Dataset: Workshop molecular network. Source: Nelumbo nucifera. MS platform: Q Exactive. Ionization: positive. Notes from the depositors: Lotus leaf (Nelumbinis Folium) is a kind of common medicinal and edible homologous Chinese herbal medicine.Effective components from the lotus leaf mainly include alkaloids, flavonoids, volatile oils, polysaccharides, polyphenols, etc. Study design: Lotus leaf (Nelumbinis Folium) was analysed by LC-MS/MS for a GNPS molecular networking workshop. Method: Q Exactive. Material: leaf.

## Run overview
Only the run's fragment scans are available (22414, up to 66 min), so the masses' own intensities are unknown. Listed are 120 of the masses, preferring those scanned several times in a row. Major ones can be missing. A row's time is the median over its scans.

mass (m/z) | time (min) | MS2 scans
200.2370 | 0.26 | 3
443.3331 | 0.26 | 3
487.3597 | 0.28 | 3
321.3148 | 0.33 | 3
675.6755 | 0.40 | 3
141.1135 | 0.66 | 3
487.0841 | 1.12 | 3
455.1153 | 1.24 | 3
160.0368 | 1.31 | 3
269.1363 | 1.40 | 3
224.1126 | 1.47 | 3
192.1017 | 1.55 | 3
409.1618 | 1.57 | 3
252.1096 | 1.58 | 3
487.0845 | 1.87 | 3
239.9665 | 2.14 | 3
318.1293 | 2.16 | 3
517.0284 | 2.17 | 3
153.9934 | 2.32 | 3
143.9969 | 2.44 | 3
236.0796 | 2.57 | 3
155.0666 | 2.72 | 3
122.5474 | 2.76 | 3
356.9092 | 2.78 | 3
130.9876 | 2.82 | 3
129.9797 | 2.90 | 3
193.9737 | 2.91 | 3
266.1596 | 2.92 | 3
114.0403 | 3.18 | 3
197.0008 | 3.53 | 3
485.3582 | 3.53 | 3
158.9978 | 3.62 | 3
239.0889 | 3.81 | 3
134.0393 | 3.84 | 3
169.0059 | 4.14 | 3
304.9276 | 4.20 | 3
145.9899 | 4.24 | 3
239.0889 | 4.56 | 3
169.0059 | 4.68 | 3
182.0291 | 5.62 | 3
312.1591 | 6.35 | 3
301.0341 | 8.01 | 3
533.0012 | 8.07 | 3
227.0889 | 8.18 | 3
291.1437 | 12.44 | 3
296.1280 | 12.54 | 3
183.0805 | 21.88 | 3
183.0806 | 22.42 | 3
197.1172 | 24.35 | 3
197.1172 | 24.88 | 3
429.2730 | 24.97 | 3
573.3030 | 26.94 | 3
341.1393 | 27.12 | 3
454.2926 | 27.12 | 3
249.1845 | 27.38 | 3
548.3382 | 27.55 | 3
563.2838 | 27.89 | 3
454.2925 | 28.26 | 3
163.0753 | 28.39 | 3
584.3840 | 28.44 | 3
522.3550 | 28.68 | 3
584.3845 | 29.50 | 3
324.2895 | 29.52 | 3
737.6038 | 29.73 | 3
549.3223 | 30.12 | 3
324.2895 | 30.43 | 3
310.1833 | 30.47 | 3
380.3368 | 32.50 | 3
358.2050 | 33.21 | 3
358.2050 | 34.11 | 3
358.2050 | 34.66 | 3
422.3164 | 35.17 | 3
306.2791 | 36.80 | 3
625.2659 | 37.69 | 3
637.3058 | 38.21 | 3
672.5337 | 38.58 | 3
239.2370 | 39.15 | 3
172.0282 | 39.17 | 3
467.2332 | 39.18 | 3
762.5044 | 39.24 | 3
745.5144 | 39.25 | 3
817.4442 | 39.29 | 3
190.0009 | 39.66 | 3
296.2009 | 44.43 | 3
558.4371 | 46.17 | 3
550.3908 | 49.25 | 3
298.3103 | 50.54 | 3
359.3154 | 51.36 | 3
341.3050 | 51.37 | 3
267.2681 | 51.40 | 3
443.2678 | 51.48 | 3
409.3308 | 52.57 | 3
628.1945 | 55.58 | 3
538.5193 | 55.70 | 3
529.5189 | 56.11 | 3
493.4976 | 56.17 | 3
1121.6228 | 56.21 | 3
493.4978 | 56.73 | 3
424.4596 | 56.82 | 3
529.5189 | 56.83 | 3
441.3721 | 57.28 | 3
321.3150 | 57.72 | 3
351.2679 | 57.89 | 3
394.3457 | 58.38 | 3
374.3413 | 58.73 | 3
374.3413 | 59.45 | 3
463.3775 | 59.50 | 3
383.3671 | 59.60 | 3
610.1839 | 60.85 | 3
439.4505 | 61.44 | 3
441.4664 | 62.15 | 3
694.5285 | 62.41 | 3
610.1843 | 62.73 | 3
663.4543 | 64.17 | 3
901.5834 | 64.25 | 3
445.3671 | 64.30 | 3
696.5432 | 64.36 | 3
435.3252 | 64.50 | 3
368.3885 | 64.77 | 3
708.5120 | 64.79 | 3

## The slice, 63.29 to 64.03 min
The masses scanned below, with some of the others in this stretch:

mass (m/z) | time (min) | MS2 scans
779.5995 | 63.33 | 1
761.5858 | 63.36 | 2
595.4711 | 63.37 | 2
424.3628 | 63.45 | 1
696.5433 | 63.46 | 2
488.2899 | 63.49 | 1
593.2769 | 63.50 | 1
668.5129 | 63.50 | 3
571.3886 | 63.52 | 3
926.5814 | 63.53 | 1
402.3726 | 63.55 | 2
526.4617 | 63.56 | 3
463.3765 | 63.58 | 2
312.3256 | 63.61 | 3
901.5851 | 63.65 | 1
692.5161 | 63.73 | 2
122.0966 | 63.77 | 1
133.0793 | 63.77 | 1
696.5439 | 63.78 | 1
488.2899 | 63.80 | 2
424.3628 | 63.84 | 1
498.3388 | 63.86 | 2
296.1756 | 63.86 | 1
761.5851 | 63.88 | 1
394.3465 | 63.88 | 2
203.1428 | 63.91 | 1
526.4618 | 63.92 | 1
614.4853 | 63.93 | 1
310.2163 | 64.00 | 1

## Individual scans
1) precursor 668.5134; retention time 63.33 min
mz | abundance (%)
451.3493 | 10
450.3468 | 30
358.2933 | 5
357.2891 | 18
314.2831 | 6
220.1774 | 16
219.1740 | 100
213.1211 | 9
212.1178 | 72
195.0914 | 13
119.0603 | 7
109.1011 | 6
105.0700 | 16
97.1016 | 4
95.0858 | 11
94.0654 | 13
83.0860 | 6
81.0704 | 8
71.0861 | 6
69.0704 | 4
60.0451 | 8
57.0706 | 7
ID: By mass alone: 119.0603 C7H7N2+, 109.1011 C8H13+, 105.0700 C8H9+, 95.0858 C7H11+, 94.0654 C6H8N+, 83.0860 C6H11+, 81.0704 C6H9+, 71.0861 C5H11+.

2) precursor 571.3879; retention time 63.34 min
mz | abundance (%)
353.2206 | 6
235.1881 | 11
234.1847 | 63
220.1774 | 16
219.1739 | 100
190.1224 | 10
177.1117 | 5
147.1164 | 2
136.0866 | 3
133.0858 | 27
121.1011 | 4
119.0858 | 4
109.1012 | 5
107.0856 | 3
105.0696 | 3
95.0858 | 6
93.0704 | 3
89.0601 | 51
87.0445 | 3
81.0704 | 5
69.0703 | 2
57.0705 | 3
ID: By mass alone: 133.0858 C6H13O3+, 109.1012 C8H13+, 95.0858 C7H11+, 89.0601 C4H9O2+, 81.0704 C6H9+. Possible markers: 133.0858 (polyethylene glycol unit), 89.0601 (polyethylene glycol unit).

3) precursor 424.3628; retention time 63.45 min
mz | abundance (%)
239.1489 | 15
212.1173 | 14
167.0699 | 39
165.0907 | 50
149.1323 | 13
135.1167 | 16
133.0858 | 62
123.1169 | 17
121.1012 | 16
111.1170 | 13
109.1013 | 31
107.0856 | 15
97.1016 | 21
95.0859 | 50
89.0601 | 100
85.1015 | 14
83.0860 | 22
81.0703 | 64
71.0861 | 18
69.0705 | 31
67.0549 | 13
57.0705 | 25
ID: Likely Laureth-5, CCCCCCCCCCCCOCCOCCOCCOCCOCCO or a close isomer (C22H46O6, [M+NH4]+). Estimated probability 0.71. Likely class: Organooxygen compounds.
Possible structures for C22H46O6 [M+NH4]+ (probability):
  Laureth-5, CCCCCCCCCCCCOCCOCCOCCOCCOCCO, p=0.09
  CCCCCCCCCCC(C)OCCOCCOCCOCCOCCO, p=0.08
  CCCCCCCCCC(CC)OCCOCCOCCOCCOCCO, p=0.05
  none of these, p=0.78
Fragment ions:
  m/z 239.1489 C10H23O6+
  m/z 165.0907 C10H13O2+
  m/z 149.1323 C11H17+
  m/z 135.1167 C10H15+
  m/z 123.1169 C9H15+
  m/z 121.1012 C9H13+
  m/z 111.1170 C8H15+
  m/z 109.1013 C8H13+
  m/z 107.0856 C8H11+
  m/z 97.1016 C7H13+
  m/z 95.0859 C7H11+
  m/z 85.1015 C6H13+
  m/z 83.0860 C6H11+
  m/z 81.0703 C6H9+
  m/z 71.0861 C5H11+
  m/z 69.0705 C5H9+
  m/z 67.0549 C5H7+
  m/z 57.0705 C4H9+

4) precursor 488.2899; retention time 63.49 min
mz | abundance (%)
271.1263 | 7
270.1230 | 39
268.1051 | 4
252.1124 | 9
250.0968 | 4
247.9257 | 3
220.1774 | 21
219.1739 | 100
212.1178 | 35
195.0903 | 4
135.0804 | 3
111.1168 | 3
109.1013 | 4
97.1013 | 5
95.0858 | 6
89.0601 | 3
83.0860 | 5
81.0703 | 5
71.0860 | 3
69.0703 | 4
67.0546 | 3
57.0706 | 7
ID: By mass alone: 95.0858 C7H11+, 81.0703 C6H9+.

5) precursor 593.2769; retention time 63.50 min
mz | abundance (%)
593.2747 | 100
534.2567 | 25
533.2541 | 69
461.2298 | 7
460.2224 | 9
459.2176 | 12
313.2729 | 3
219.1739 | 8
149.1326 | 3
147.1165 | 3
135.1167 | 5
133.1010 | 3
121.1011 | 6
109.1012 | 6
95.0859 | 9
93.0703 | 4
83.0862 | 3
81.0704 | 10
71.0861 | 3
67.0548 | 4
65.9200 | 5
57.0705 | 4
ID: By mass alone: 135.1167 C10H15+, 121.1011 C9H13+, 109.1012 C8H13+, 95.0859 C7H11+, 93.0703 C7H9+, 81.0704 C6H9+.

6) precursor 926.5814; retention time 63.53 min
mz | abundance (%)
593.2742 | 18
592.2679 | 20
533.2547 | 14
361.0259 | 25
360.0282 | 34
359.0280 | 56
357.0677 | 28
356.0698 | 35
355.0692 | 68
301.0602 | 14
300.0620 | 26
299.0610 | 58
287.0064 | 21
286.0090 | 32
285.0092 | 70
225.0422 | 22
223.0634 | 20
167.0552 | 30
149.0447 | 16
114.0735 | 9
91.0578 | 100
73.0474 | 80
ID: Reads as siloxane background ion. Estimated probability 0.95.

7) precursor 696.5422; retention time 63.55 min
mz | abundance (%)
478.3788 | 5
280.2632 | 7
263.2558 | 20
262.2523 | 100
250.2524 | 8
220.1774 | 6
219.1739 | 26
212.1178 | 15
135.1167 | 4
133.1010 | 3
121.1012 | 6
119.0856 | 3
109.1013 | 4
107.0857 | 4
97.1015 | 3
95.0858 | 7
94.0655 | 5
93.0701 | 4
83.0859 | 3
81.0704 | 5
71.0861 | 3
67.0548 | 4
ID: A weak lead: HexCer 34:3;O2, C40H73NO8, [M+H]+. This spectrum alone may not be enough to confirm it. Estimated probability 0.53.
Fragment ions:
  m/z 280.2632 C18H34NO+
  m/z 262.2523 C18H32N+
  m/z 250.2524 C17H32N+
  m/z 219.1739 C15H23O+
  m/z 121.1012 C9H13+
  m/z 107.0857 C8H11+
  m/z 95.0858 C7H11+
  m/z 94.0655 C6H8N+
  m/z 81.0704 C6H9+
  m/z 67.0548 C5H7+

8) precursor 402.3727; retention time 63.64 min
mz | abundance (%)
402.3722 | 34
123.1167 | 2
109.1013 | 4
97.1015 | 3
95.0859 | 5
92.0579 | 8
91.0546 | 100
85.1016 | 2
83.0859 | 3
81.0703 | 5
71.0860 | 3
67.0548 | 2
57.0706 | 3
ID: Formula only (level 4): C27H47NO, [M+H]+.
Fragment ions:
  m/z 402.3722 C27H48NO+ (precursor)
  m/z 95.0859 C7H11+
  m/z 91.0546 C7H7+
  m/z 81.0703 C6H9+

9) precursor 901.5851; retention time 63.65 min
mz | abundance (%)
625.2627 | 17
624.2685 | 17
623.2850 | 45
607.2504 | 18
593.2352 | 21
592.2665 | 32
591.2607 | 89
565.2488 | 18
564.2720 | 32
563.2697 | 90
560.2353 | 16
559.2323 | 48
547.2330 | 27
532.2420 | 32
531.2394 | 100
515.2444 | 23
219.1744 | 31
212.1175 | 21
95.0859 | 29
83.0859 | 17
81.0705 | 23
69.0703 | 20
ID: By mass alone: 95.0859 C7H11+, 83.0859 C6H11+, 69.0703 C5H9+.

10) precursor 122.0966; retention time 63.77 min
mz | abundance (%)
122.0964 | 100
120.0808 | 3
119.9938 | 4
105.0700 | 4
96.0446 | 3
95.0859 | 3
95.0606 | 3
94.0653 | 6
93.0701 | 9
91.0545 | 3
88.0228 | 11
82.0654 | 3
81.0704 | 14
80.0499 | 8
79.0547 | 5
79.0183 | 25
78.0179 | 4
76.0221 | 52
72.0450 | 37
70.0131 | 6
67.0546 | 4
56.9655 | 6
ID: Tentative composition C8H12N+. This spectrum alone may not be enough to confirm it.

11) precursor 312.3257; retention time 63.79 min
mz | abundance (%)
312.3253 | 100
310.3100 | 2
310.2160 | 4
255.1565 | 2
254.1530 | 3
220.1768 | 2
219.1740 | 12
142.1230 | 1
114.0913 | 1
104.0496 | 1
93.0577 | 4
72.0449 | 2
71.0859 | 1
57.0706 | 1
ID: Ion C20H42NO+, likely [M+H]+ of C20H41NO; structure open.

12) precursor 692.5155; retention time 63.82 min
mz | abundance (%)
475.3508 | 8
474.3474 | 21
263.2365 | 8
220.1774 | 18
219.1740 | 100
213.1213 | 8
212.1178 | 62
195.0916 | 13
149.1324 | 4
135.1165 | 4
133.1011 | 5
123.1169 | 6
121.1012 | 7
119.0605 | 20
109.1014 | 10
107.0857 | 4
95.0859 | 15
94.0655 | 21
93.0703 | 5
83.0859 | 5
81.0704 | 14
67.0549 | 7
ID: By mass alone: 123.1169 C9H15+, 121.1012 C9H13+, 119.0605 C7H7N2+, 109.1014 C8H13+, 95.0859 C7H11+, 94.0655 C6H8N+, 81.0704 C6H9+.

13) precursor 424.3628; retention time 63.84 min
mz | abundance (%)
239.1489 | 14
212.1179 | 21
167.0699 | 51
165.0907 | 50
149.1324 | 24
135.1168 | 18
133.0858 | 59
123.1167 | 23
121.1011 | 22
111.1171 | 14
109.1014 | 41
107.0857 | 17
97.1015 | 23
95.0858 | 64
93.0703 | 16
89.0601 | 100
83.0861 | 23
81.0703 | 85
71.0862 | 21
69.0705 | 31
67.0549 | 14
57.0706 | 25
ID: Likely Laureth-5, CCCCCCCCCCCCOCCOCCOCCOCCOCCO or a close isomer (C22H46O6, [M+NH4]+). Estimated probability 0.72.
Possible structures for C22H46O6 [M+NH4]+ (probability):
  Laureth-5, CCCCCCCCCCCCOCCOCCOCCOCCOCCO, p=0.25
  CCCCCCC(C)CCCCOCCOCCOCCOCCOCCO, p=0.03
  CCCCCCCCC(C)CCOCCOCCOCCOCCOCCO, p=0.03
  none of these, p=0.69
Fragment ions:
  m/z 239.1489 C10H23O6+
  m/z 165.0907 C10H13O2+
  m/z 149.1324 C11H17+
  m/z 135.1168 C10H15+
  m/z 123.1167 C9H15+
  m/z 121.1011 C9H13+
  m/z 111.1171 C8H15+
  m/z 109.1014 C8H13+
  m/z 107.0857 C8H11+
  m/z 97.1015 C7H13+
  m/z 95.0858 C7H11+
  m/z 93.0703 C7H9+
  m/z 83.0861 C6H11+
  m/z 81.0703 C6H9+
  m/z 71.0862 C5H11+
  m/z 69.0705 C5H9+
  m/z 67.0549 C5H7+
  m/z 57.0706 C4H9+

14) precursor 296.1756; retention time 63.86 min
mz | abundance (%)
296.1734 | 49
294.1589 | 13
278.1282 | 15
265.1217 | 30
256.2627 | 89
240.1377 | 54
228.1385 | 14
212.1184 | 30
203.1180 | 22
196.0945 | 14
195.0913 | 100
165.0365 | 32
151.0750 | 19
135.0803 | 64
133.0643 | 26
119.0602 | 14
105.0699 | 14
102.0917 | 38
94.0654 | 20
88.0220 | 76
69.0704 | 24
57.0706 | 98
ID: Ion C18H22N3O+, likely [M+H]+ of C18H21N3O; structure open. Estimated probability 0.82.
Possible structures for C18H21N3O [M+H]+ (probability):
  CC(C)(C)C(=O)NC(=Nc1ccccc1)Nc1ccccc1 (in silico), p=0.16
  none of these, p=0.84
Fragment ions:
  m/z 296.1734 C18H22N3O+ (precursor)
  m/z 240.1377 C16H18NO+ (C2H4N2 lost)
  m/z 228.1385 C15H18NO+ (C3H4N2 lost)
  m/z 212.1184 C13H14N3+ (C5H8O lost)
  m/z 203.1180 C12H15N2O+ (C6H7N lost)
  m/z 195.0913 C13H11N2+
  m/z 151.0750 C7H9N3O+•
  m/z 135.0803 C9H11O+
  m/z 133.0643 C9H9O+
  m/z 119.0602 C7H7N2+
  m/z 105.0699 C8H9+
  m/z 102.0917 C5H12NO+
  m/z 94.0654 C6H8N+
  m/z 69.0704 C5H9+
  m/z 57.0706 C4H9+

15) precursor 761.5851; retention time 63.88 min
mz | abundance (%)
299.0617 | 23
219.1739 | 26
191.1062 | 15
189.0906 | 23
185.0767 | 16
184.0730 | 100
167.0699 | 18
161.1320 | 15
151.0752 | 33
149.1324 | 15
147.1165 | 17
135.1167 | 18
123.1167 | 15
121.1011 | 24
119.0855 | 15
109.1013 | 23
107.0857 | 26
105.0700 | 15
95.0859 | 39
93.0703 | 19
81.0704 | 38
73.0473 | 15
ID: By mass alone: 149.1324 C11H17+, 147.1165 C11H15+, 135.1167 C10H15+, 123.1167 C9H15+, 121.1011 C9H13+, 119.0855 C9H11+, 109.1013 C8H13+, 107.0857 C8H11+, 105.0700 C8H9+, 95.0859 C7H11+, 93.0703 C7H9+, 81.0704 C6H9+.

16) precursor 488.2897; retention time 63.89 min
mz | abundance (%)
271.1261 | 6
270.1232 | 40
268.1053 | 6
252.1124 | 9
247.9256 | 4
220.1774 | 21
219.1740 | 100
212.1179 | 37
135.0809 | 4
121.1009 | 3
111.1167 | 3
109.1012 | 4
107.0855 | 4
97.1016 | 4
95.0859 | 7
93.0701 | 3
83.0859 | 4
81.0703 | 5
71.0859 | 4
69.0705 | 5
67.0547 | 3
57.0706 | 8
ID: By mass alone: 95.0859 C7H11+, 81.0703 C6H9+.

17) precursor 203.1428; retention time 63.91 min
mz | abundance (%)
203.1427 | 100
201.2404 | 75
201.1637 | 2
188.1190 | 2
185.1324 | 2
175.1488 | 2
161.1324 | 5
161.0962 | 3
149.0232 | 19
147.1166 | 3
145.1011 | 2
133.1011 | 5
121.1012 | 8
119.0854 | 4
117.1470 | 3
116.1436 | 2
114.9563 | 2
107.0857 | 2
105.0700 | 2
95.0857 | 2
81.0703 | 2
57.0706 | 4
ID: Tentative composition C14H19O+.

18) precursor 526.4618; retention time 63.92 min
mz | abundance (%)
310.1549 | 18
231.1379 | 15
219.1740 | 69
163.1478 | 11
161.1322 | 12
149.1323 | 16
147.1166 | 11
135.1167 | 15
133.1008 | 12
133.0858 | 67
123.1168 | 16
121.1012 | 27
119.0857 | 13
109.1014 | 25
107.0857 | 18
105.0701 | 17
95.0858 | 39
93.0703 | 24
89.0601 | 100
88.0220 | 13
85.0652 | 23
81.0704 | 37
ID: By mass alone: 149.1323 C11H17+, 147.1166 C11H15+, 135.1167 C10H15+, 133.0858 C6H13O3+, 123.1168 C9H15+, 121.1012 C9H13+, 119.0857 C9H11+, 109.1014 C8H13+, 107.0857 C8H11+, 105.0701 C8H9+, 95.0858 C7H11+, 93.0703 C7H9+, 89.0601 C4H9O2+, 85.0652 C5H9O+, 81.0704 C6H9+. Possible markers: 133.0858 (polyethylene glycol unit), 89.0601 (polyethylene glycol unit).

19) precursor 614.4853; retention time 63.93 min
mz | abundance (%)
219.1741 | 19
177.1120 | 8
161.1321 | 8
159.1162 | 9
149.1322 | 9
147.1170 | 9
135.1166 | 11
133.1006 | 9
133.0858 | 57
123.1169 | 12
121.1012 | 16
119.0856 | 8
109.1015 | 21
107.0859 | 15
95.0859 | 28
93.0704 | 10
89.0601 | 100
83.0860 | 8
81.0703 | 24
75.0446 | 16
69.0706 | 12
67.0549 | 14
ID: Tentative composition C39H65O5+. The selected precursor is its M+1 isotope peak. Estimated probability 0.70.

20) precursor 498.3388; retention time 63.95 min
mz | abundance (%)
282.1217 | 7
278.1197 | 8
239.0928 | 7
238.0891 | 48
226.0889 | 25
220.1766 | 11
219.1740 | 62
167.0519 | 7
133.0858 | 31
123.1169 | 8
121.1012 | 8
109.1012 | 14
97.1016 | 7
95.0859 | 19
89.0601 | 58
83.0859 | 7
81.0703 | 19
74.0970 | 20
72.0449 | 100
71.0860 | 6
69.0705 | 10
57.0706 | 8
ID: Tentative composition C31H48NO2S+. Estimated probability 0.52.
Fragment ions:
  m/z 238.0891 C12H16NO2S+
  m/z 219.1740 C15H23O+
  m/z 167.0519 C9H11OS+
  m/z 123.1169 C9H15+
  m/z 121.1012 C9H13+
  m/z 109.1012 C8H13+
  m/z 97.1016 C7H13+
  m/z 95.0859 C7H11+
  m/z 83.0859 C6H11+
  m/z 81.0703 C6H9+
  m/z 74.0970 C4H12N+
  m/z 72.0449 C3H6NO+
  m/z 71.0860 C5H11+
  m/z 69.0705 C5H9+
  m/z 57.0706 C4H9+

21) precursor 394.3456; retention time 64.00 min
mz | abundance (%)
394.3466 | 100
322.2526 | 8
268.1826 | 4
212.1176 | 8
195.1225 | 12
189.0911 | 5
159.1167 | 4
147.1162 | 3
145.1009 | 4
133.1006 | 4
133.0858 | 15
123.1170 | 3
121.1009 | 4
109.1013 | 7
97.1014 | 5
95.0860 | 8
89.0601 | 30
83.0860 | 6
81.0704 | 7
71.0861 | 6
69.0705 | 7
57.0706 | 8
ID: By mass alone: 159.1167 C12H15+, 145.1009 C11H13+, 133.0858 C6H13O3+, 123.1170 C9H15+, 121.1009 C9H13+, 109.1013 C8H13+, 97.1014 C7H13+, 95.0860 C7H11+, 89.0601 C4H9O2+, 83.0860 C6H11+, 81.0704 C6H9+. Possible markers: 133.0858 (polyethylene glycol unit), 89.0601 (polyethylene glycol unit).

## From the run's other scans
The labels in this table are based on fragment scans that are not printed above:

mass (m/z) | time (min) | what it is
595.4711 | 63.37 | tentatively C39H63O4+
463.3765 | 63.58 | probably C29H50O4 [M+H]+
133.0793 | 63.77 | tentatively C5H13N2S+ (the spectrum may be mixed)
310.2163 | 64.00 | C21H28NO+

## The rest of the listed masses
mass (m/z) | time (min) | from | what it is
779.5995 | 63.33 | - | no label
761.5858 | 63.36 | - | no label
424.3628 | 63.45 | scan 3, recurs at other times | likely Laureth-5 or an isomer, C22H46O6 [M+NH4]+, usually a lab contaminant (perhaps background, or a peak's tail)
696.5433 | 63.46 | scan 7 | tentatively HexCer 34:3;O2, C40H73NO8 [M+H]+
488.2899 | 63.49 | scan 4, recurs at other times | no label (perhaps background, or a peak's tail)
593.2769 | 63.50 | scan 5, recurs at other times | no label (perhaps background, or a peak's tail)
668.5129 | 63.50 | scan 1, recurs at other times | no label (perhaps background, or a peak's tail)
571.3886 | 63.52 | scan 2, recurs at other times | no label (perhaps background, or a peak's tail)
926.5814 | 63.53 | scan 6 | probably a siloxane background ion
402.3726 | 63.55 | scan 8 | probably C27H47NO [M+H]+
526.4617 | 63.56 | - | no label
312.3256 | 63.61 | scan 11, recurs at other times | probably C20H41NO [M+H]+ (perhaps background, or a peak's tail)
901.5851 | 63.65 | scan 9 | no label
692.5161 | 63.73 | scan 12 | no label
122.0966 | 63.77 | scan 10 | tentatively C8H12N+
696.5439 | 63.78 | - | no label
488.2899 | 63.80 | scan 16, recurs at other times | no label (perhaps background, or a peak's tail)
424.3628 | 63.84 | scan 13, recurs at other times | likely Laureth-5 or an isomer, C22H46O6 [M+NH4]+, usually a lab contaminant (perhaps background, or a peak's tail)
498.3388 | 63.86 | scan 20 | tentatively C31H48NO2S+
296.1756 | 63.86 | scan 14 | probably C18H21N3O [M+H]+
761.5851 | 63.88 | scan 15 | no label
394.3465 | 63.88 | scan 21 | no label
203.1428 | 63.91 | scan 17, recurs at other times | tentatively C14H19O+ (perhaps background, or a peak's tail)
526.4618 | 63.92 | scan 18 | no label
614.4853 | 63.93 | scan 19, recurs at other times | perhaps an isotope peak of C39H65O5+ (perhaps background, or a peak's tail)